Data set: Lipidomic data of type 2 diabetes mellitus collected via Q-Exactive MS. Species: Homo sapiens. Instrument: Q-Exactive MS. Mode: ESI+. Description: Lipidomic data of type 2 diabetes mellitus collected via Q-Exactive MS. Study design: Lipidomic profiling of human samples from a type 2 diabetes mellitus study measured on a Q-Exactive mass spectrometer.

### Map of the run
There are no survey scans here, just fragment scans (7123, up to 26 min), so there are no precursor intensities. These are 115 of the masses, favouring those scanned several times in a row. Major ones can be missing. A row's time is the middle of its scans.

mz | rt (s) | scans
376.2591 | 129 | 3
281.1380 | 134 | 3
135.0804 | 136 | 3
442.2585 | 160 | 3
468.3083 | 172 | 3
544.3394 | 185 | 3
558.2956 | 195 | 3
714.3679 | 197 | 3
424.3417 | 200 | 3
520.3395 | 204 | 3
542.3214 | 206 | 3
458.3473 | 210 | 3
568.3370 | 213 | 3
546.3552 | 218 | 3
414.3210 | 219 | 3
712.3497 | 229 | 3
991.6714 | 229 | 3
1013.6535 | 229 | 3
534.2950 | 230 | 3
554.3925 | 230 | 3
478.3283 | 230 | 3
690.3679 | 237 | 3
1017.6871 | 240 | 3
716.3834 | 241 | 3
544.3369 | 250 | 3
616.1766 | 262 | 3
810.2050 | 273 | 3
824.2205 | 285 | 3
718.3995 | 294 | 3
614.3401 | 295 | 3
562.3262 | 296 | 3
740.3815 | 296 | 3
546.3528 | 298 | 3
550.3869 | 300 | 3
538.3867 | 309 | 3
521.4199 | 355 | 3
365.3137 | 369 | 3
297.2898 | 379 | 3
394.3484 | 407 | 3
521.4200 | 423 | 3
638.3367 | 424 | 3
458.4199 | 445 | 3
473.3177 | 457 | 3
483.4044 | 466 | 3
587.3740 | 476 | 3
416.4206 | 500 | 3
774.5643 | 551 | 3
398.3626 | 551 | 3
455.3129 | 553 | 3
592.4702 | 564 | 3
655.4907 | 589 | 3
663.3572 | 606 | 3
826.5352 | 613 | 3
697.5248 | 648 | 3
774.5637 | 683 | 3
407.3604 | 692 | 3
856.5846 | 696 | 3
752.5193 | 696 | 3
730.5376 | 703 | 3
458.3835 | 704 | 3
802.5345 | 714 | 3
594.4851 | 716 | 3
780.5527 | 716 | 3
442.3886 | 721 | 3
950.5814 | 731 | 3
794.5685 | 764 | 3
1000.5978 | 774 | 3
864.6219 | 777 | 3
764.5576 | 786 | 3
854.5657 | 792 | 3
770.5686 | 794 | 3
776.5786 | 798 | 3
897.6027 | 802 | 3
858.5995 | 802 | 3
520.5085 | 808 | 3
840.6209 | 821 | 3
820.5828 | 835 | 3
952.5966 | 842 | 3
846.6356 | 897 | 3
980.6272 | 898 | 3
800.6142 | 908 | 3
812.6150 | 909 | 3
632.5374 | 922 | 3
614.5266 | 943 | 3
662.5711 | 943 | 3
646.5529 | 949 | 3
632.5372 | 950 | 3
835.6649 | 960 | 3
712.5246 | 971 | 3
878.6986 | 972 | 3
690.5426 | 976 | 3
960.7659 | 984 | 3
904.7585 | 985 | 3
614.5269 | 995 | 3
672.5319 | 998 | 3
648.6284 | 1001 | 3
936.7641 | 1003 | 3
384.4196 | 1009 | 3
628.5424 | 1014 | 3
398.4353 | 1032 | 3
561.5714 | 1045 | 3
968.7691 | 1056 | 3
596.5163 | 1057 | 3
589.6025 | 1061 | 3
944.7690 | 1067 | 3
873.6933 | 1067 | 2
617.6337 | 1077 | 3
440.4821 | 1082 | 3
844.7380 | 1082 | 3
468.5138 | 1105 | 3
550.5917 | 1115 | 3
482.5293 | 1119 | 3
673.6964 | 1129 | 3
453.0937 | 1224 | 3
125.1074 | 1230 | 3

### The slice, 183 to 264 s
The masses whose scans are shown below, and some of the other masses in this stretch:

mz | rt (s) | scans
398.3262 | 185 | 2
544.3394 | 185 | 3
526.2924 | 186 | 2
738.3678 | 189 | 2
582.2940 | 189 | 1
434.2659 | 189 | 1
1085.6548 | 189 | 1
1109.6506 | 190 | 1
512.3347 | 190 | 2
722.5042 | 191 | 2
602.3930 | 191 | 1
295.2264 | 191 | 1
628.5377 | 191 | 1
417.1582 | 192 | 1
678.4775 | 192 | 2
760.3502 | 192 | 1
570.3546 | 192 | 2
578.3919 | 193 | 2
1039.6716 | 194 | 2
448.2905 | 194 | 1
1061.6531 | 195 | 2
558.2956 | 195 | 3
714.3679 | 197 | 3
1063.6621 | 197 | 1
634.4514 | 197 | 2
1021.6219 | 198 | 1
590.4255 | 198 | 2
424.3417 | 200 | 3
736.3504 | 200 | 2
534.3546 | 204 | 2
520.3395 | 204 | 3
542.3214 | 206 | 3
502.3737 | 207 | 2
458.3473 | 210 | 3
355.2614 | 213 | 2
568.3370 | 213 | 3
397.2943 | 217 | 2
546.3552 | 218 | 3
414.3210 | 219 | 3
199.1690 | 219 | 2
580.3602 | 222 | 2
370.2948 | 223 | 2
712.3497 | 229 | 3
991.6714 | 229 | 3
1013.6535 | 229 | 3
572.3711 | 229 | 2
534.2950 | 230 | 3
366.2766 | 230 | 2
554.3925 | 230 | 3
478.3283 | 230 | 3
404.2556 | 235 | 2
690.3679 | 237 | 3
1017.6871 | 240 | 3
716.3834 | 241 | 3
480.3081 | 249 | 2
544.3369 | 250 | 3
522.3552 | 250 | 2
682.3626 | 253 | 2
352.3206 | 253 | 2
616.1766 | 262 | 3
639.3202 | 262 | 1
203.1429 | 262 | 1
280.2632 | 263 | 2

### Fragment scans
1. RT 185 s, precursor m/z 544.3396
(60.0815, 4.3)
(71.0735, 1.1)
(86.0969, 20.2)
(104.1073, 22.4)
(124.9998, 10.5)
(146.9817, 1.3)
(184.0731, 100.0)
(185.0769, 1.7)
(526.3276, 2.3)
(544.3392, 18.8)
lysophosphatidylcholine; LPC 20:4; C28H50NO7P; [M+H]+. Double-bond position and branching are not determined.
Fragment ions:
60.0815 C3H10N+
86.0969 C5H12N+
104.1073 C5H14NO+
124.9998 C2H6O4P+
184.0731 C5H15NO4P+
544.3392 precursor

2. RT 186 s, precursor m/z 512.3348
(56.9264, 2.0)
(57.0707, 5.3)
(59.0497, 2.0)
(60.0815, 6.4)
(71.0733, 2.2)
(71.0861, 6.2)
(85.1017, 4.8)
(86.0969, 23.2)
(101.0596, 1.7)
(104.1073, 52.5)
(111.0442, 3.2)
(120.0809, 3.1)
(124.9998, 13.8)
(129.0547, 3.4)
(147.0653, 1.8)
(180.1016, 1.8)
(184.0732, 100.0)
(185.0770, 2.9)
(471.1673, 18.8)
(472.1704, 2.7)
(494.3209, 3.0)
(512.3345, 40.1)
A weak lead: LPC 16:0;O, C24H50NO8P, [M+H]+.
Fragment ions:
57.0707 C4H9+
60.0815 C3H10N+
71.0861 C5H11+
85.1017 C6H13+
86.0969 C5H12N+
104.1073 C5H14NO+
124.9998 C2H6O4P+
184.0732 C5H15NO4P+
512.3345 precursor

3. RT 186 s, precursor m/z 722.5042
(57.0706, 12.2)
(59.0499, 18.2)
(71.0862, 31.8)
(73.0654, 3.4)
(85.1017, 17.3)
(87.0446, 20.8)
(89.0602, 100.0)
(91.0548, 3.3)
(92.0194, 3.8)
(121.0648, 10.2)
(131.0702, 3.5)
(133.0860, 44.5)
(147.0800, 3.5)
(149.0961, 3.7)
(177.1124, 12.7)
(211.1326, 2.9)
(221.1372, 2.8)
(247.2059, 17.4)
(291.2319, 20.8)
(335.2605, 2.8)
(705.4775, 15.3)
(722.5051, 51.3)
Tentatively CCCCCCCCCc1ccc(OCCOCCOCCOCCOCCOCCOCCOCCOCCOCCOCCO)cc1 or a related isomer (C37H68O12, [M+NH4]+).
Fragment ions:
57.0706 C4H9+
59.0499 C3H7O+
71.0862 C5H11+
85.1017 C6H13+
87.0446 C4H7O2+
89.0602 C4H9O2+
121.0648 C8H9O+
133.0860 C6H13O3+
177.1124 C8H17O4+
247.2059 C17H27O+
291.2319 C19H31O2+
722.5051 precursor
Candidates for C37H68O12 [M+NH4]+, with the chance of each:
CCCCCCCCCc1ccc(OCCOCCOCCOCCOCCOCCOCCOCCOCCOCCOCCO)cc1, p=0.37
CCCCCCC(C)(C)c1ccc(OCCOCCOCCOCCOCCOCCOCCOCCOCCOCCOCCO)cc1, p=0.11
CCC(C)CCC(CC)c1ccc(OCCOCCOCCOCCOCCOCCOCCOCCOCCOCCOCCO)cc1, p=0.06
something else, p=0.46

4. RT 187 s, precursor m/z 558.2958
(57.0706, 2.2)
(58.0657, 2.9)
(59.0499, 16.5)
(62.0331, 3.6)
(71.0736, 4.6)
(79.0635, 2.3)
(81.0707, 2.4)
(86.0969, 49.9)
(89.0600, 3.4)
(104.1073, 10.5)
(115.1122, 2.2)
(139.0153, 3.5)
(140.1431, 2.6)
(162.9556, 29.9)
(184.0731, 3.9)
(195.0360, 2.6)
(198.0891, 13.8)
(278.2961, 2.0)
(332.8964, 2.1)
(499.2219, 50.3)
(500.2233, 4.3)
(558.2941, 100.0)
Ion formula probably C26H50KNO7P+. A better scan would help confirm this.
Fragment ions:
57.0706 C4H9+
58.0657 C3H8N+
59.0499 C3H7O+
81.0707 C6H9+
86.0969 C5H12N+
104.1073 C5H14NO+
115.1122 C7H15O+
140.1431 C9H18N+
162.9556 C2H5KO4P+
499.2219 C23H41KO7P+
558.2941 precursor

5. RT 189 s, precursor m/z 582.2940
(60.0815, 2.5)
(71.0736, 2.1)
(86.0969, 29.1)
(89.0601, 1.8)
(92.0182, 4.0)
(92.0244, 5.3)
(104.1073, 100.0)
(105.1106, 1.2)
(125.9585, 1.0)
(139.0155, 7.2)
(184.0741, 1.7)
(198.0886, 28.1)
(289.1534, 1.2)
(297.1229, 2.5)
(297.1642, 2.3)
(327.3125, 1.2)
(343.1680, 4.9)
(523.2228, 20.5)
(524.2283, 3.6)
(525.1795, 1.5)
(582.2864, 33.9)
Appears at about the same time as scan 1, and the two masses fit one molecule, C28H50NO7P, as [M+H]+ there and [M+K]+ here. So this ion is probably C28H50KNO7P+.
Fragment ions:
86.0969 C5H12N+
104.1073 C5H14NO+
523.2228 C25H41KO7P+

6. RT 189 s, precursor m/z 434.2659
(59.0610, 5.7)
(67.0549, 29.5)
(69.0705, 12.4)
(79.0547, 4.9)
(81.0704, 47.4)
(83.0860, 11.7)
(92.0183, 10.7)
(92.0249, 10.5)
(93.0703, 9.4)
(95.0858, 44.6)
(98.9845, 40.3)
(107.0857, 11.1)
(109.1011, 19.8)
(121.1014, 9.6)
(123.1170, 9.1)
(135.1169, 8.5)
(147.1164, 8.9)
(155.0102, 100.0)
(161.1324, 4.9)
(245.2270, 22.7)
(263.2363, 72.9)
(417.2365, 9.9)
Ion formula probably C21H41NO6P+.
Fragment ions:
67.0549 C5H7+
69.0705 C5H9+
79.0547 C6H7+
81.0704 C6H9+
83.0860 C6H11+
92.0249 C6H4O+•
93.0703 C7H9+
95.0858 C7H11+
98.9845 H4O4P+
107.0857 C8H11+
109.1011 C8H13+
121.1014 C9H13+
123.1170 C9H15+
135.1169 C10H15+
147.1164 C11H15+
155.0102 C3H8O5P+
161.1324 C12H17+
245.2270 C18H29+
Candidates for C21H37O6P [M+NH4]+, with the chance of each:
CPA(18:2(9Z,12Z)/0:0), CCCCCC=CCC=CCCCCCCCC(=O)OCC1COP(=O)(O)O1, p=0.44
something else, p=0.56

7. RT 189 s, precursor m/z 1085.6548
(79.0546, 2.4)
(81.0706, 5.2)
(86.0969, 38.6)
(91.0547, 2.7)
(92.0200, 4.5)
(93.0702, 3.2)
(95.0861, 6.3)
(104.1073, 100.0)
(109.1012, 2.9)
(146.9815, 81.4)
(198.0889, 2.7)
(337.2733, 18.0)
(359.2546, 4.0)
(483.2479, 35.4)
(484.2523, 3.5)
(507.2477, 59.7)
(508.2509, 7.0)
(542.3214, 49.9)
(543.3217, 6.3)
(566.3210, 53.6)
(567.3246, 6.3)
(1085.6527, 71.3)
Ion formula probably C54H100N2NaO14P2+.
Fragment ions:
81.0706 C6H9+
86.0969 C5H12N+
95.0861 C7H11+
104.1073 C5H14NO+
146.9815 C2H5NaO4P+
337.2733 C19H38NaO3+
359.2546 C18H35N2O5+
1085.6527 precursor

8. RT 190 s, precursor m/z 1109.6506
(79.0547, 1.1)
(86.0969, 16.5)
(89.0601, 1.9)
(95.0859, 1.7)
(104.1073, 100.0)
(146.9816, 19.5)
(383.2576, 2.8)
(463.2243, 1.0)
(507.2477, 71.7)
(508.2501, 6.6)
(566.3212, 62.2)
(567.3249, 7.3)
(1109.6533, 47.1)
Elutes with scan 1, and the two masses fit one molecule, C28H50NO7P, as [M+H]+ there and [2M+Na]+ here. So this ion is probably C56H100N2NaO14P2+.
Fragment ions:
86.0969 C5H12N+
104.1073 C5H14NO+
146.9816 C2H5NaO4P+
1109.6533 precursor

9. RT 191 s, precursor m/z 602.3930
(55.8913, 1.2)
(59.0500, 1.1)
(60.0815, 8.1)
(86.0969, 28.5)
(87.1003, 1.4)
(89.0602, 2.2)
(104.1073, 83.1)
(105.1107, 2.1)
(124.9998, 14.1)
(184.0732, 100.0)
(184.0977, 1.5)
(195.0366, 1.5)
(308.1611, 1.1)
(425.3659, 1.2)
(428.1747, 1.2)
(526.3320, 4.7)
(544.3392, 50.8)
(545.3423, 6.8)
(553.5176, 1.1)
Fragments with one fitting formula: 104.1073 C5H14NO+, 86.0969 C5H12N+.

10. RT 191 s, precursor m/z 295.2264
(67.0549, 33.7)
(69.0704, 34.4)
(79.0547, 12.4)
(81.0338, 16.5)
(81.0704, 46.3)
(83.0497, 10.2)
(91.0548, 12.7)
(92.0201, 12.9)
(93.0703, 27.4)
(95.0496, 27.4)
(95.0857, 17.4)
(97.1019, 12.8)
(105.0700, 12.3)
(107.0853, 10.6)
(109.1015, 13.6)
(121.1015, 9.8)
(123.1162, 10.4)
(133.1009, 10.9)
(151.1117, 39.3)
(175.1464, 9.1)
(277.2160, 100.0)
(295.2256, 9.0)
A weak lead: FA 18:3;O, C18H30O3, [M+H]+.
Fragment ions:
67.0549 C5H7+
69.0704 C5H9+
79.0547 C6H7+
81.0338 C5H5O+
81.0704 C6H9+
83.0497 C5H7O+
91.0548 C7H7+
93.0703 C7H9+
95.0496 C6H7O+
95.0857 C7H11+
97.1019 C7H13+
105.0700 C8H9+
107.0853 C8H11+
109.1015 C8H13+
121.1015 C9H13+
123.1162 C9H15+
133.1009 C10H13+
151.1117 C10H15O+
277.2160 C18H29O2+
295.2256 precursor

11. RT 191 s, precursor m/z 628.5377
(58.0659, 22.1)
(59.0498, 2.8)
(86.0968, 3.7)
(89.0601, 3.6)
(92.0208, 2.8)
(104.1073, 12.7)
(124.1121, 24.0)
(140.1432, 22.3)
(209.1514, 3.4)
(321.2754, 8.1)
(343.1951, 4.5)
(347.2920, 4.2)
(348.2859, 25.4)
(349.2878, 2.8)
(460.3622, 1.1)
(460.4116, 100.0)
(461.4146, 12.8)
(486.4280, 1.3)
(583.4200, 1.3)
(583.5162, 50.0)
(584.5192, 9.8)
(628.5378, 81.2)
Fragments with one fitting formula: 140.1432 C9H18N+, 124.1121 C8H14N+, 104.1073 C5H14NO+.

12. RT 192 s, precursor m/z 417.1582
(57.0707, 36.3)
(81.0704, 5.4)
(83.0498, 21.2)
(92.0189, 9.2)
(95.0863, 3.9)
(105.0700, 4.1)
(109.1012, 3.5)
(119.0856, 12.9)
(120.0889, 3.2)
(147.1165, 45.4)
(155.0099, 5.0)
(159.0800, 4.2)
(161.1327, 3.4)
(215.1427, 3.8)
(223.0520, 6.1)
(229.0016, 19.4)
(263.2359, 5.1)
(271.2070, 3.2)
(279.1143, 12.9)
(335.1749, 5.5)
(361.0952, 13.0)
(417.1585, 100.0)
Tentatively CC(C)(C)c1ccc(OP2OCC3(COP(O)OC3)CO2)c(C(C)(C)C)c1 or a related isomer (C19H30O6P2, [M+H]+).
Fragment ions:
57.0707 C4H9+
81.0704 C6H9+
83.0498 C5H7O+
95.0863 C7H11+
105.0700 C8H9+
109.1012 C8H13+
119.0856 C9H11+
147.1165 C11H15+
159.0800 C11H11O+
161.1327 C12H17+
215.1427 C15H19O+
223.0520 C11H12O3P+
279.1143 C15H20O3P+
417.1585 precursor
Candidates for C19H30O6P2 [M+H]+, with the chance of each:
CC(C)(C)c1ccc(OP2OCC3(COP(O)OC3)CO2)c(C(C)(C)C)c1, p=0.39
something else, p=0.61

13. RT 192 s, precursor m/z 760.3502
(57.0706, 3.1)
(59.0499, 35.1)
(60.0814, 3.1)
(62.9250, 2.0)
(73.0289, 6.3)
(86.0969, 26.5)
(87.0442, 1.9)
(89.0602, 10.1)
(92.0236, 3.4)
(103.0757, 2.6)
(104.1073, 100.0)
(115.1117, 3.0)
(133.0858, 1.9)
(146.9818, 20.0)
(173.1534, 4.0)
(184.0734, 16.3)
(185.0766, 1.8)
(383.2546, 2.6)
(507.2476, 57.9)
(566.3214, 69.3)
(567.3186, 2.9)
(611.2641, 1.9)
Fragments with one fitting formula: 104.1073 C5H14NO+, 89.0602 C4H9O2+, 86.0969 C5H12N+, 73.0289 C3H5O2+.

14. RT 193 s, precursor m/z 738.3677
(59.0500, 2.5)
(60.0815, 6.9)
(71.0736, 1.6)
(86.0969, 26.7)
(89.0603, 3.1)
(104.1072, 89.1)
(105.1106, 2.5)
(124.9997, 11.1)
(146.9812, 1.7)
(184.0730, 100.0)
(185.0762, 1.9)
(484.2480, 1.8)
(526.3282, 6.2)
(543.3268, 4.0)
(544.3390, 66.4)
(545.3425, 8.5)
Fragments with one fitting formula: 104.1072 C5H14NO+, 86.0969 C5H12N+.

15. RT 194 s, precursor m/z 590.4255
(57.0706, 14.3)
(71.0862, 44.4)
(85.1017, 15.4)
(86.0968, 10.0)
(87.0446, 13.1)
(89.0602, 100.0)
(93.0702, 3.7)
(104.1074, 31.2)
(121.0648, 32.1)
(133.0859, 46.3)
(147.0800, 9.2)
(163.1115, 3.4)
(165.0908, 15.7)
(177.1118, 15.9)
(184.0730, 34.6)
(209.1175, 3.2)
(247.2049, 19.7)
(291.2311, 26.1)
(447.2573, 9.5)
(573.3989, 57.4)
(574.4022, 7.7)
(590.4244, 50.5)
Fragments with one fitting formula: 133.0859 C6H13O3+, 121.0648 C8H9O+, 104.1074 C5H14NO+, 89.0602 C4H9O2+, 87.0446 C4H7O2+, 86.0968 C5H12N+, 85.1017 C6H13+, 71.0862 C5H11+.

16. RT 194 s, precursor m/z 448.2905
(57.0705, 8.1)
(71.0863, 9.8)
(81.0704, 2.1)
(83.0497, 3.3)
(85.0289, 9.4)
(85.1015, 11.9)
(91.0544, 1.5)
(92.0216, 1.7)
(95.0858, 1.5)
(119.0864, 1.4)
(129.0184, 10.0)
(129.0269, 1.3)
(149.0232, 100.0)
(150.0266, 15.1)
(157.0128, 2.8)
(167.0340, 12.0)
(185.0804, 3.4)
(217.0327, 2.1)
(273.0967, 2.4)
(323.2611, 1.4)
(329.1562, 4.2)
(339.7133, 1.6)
Fragments with one fitting formula: 129.0184 C5H5O4+, 85.1015 C6H13+, 85.0289 C4H5O2+, 71.0863 C5H11+, 57.0705 C4H9+.

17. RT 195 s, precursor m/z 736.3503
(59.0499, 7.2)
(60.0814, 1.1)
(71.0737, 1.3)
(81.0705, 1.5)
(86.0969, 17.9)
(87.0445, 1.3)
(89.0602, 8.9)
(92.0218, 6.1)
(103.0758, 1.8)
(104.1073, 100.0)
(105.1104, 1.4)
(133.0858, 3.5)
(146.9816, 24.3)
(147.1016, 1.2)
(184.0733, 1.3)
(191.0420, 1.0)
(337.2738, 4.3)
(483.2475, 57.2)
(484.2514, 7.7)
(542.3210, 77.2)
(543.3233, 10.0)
Fragments with one fitting formula: 104.1073 C5H14NO+, 89.0602 C4H9O2+, 86.0969 C5H12N+.

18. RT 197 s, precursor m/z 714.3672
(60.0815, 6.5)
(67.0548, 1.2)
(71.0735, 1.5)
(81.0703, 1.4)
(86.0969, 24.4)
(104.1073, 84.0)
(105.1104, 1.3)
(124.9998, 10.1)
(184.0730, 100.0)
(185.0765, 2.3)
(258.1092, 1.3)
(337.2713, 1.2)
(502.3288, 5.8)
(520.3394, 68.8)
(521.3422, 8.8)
Fragments with one fitting formula: 104.1073 C5H14NO+, 86.0969 C5H12N+.

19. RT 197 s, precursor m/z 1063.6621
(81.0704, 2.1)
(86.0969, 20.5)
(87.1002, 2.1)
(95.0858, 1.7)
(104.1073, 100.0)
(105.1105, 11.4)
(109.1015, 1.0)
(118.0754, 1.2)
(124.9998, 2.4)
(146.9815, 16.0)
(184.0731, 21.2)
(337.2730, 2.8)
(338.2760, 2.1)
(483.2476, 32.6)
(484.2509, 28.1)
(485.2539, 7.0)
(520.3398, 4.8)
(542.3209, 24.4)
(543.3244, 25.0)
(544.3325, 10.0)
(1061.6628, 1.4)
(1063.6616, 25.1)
Ion formula probably C52H100N2NaO14P2+. The selected precursor is its M+2 isotope peak.

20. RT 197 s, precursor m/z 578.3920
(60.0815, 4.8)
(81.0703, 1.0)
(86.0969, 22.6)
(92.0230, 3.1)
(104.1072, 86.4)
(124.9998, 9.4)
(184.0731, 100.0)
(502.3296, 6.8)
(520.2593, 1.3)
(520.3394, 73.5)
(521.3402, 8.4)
Fragments with one fitting formula: 104.1072 C5H14NO+, 86.0969 C5H12N+.

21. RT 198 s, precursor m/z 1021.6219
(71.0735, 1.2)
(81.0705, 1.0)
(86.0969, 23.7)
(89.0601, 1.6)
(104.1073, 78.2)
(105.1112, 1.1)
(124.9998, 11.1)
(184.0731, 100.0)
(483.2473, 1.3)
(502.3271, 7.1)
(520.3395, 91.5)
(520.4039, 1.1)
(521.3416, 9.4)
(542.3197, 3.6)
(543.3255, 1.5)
Fragments with one fitting formula: 104.1073 C5H14NO+, 86.0969 C5H12N+.

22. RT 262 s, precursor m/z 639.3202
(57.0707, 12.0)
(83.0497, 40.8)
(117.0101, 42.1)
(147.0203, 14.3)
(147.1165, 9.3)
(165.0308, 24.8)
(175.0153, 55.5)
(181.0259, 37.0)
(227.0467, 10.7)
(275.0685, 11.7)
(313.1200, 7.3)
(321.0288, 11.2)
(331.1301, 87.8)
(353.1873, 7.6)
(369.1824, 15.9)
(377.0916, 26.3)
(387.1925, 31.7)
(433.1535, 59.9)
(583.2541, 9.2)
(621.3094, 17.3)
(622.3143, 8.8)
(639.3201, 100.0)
Fragments with one fitting formula: 83.0497 C5H7O+.

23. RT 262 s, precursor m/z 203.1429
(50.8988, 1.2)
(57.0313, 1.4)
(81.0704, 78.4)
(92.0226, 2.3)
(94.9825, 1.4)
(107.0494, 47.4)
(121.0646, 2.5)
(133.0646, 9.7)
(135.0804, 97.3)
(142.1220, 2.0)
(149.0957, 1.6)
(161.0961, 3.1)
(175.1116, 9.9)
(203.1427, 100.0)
Composition C14H19O+; not identified further. Likely class: Phenol ethers.
Fragment ions:
81.0704 C6H9+
107.0494 C7H7O+
133.0646 C9H9O+
135.0804 C9H11O+
175.1116 C12H15O+
203.1427 precursor

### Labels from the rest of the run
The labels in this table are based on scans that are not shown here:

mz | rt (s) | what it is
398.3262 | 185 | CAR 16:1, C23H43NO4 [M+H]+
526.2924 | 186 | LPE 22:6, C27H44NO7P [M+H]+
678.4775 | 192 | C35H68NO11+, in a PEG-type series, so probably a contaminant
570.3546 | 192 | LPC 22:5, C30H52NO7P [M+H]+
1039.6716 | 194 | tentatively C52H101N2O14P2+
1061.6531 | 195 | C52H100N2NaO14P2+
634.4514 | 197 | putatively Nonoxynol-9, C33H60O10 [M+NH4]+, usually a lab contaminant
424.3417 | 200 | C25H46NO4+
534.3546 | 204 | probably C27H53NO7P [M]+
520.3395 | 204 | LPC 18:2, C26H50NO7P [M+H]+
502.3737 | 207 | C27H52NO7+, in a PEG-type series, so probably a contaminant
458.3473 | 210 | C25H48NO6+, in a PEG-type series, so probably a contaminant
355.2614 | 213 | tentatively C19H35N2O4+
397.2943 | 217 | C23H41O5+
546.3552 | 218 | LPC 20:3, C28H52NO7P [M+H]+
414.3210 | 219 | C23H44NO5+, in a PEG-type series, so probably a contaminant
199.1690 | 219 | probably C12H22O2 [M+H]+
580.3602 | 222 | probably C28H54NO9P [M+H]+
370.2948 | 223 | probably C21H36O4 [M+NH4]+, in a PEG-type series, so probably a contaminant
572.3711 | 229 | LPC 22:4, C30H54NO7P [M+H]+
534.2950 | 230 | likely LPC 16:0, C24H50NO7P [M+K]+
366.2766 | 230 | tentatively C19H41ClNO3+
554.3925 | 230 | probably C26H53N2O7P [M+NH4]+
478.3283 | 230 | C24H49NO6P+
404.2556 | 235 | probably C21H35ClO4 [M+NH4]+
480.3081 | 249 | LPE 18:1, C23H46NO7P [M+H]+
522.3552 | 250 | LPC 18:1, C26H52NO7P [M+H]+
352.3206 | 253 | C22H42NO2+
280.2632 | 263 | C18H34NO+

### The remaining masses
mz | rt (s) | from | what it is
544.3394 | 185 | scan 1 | LPC 20:4, C28H50NO7P [M+H]+
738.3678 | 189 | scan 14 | unlabelled
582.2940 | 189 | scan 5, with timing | probably [M+K]+ of the molecule that gives 544.3394 (LPC 20:4)
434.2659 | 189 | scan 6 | tentatively C21H41NO6P+
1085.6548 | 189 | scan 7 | tentatively C54H100N2NaO14P2+
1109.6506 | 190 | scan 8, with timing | probably [2M+Na]+ of the molecule that gives 544.3394 (LPC 20:4)
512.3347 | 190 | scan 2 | tentatively LPC 16:0;O, C24H50NO8P [M+H]+
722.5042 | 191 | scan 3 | tentatively CCCCCCCCCc1ccc(OCCOCCOCCOCCOCCOCCOCCOCCOCCOCCOCCO)cc1 or an isomer, C37H68O12 [M+NH4]+, usually a lab contaminant
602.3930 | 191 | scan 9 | unlabelled
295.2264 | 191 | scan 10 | tentatively FA 18:3;O, C18H30O3 [M+H]+
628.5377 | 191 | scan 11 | unlabelled
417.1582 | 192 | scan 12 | tentatively CC(C)(C)c1ccc(OP2OCC3(COP(O)OC3)CO2)c(C(C)(C)C)c1 or an isomer, C19H30O6P2 [M+H]+, usually a lab contaminant
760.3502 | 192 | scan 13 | unlabelled
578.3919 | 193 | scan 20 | unlabelled
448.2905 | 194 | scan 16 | unlabelled
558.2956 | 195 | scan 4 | tentatively C26H50KNO7P+
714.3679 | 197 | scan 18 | unlabelled
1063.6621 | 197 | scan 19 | perhaps an isotope peak of C52H100N2NaO14P2+
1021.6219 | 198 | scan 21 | unlabelled
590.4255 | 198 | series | likely a PEG-type polymer or detergent, one of a series with steps of C2H4O
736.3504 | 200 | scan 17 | unlabelled
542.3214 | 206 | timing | probably [M+Na]+ of the molecule that gives 520.3395 (LPC 18:2)
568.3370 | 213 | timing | probably [M+Na]+ of the molecule that gives 546.3552 (LPC 20:3)
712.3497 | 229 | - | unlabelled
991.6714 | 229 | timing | probably [2M+H]+ of the molecule that gives 534.2950 (likely LPC 16:0)
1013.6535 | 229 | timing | probably [2M+Na]+ of the molecule that gives 534.2950 (likely LPC 16:0)
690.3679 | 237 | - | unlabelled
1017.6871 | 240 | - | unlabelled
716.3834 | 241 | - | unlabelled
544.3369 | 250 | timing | probably [M+Na]+ of the molecule that gives 522.3552 (LPC 18:1)
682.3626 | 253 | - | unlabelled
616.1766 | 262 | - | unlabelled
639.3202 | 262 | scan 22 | unlabelled
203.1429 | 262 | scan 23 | C14H19O+

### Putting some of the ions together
- At 185 s, 3 masses probably come from one molecule, LPC 20:4 (C28H50NO7P): 544.3394 [M+H]+, 582.2940 [M+K]+ and 1109.6506 [2M+Na]+.
- At 204 s, 2 masses probably come from one molecule, LPC 18:2 (C26H50NO7P): 520.3395 [M+H]+ and 542.3214 [M+Na]+.
- At 218 s, 2 masses probably come from one molecule, LPC 20:3 (C28H52NO7P): 546.3552 [M+H]+ and 568.3370 [M+Na]+.
- At 230 s, 3 masses probably come from one molecule, likely LPC 16:0 (C24H50NO7P): 534.2950 [M+K]+, 991.6714 [2M+H]+ and 1013.6535 [2M+Na]+.
- At 250 s, 2 masses probably come from one molecule, LPC 18:1 (C26H52NO7P): 522.3552 [M+H]+ and 544.3369 [M+Na]+.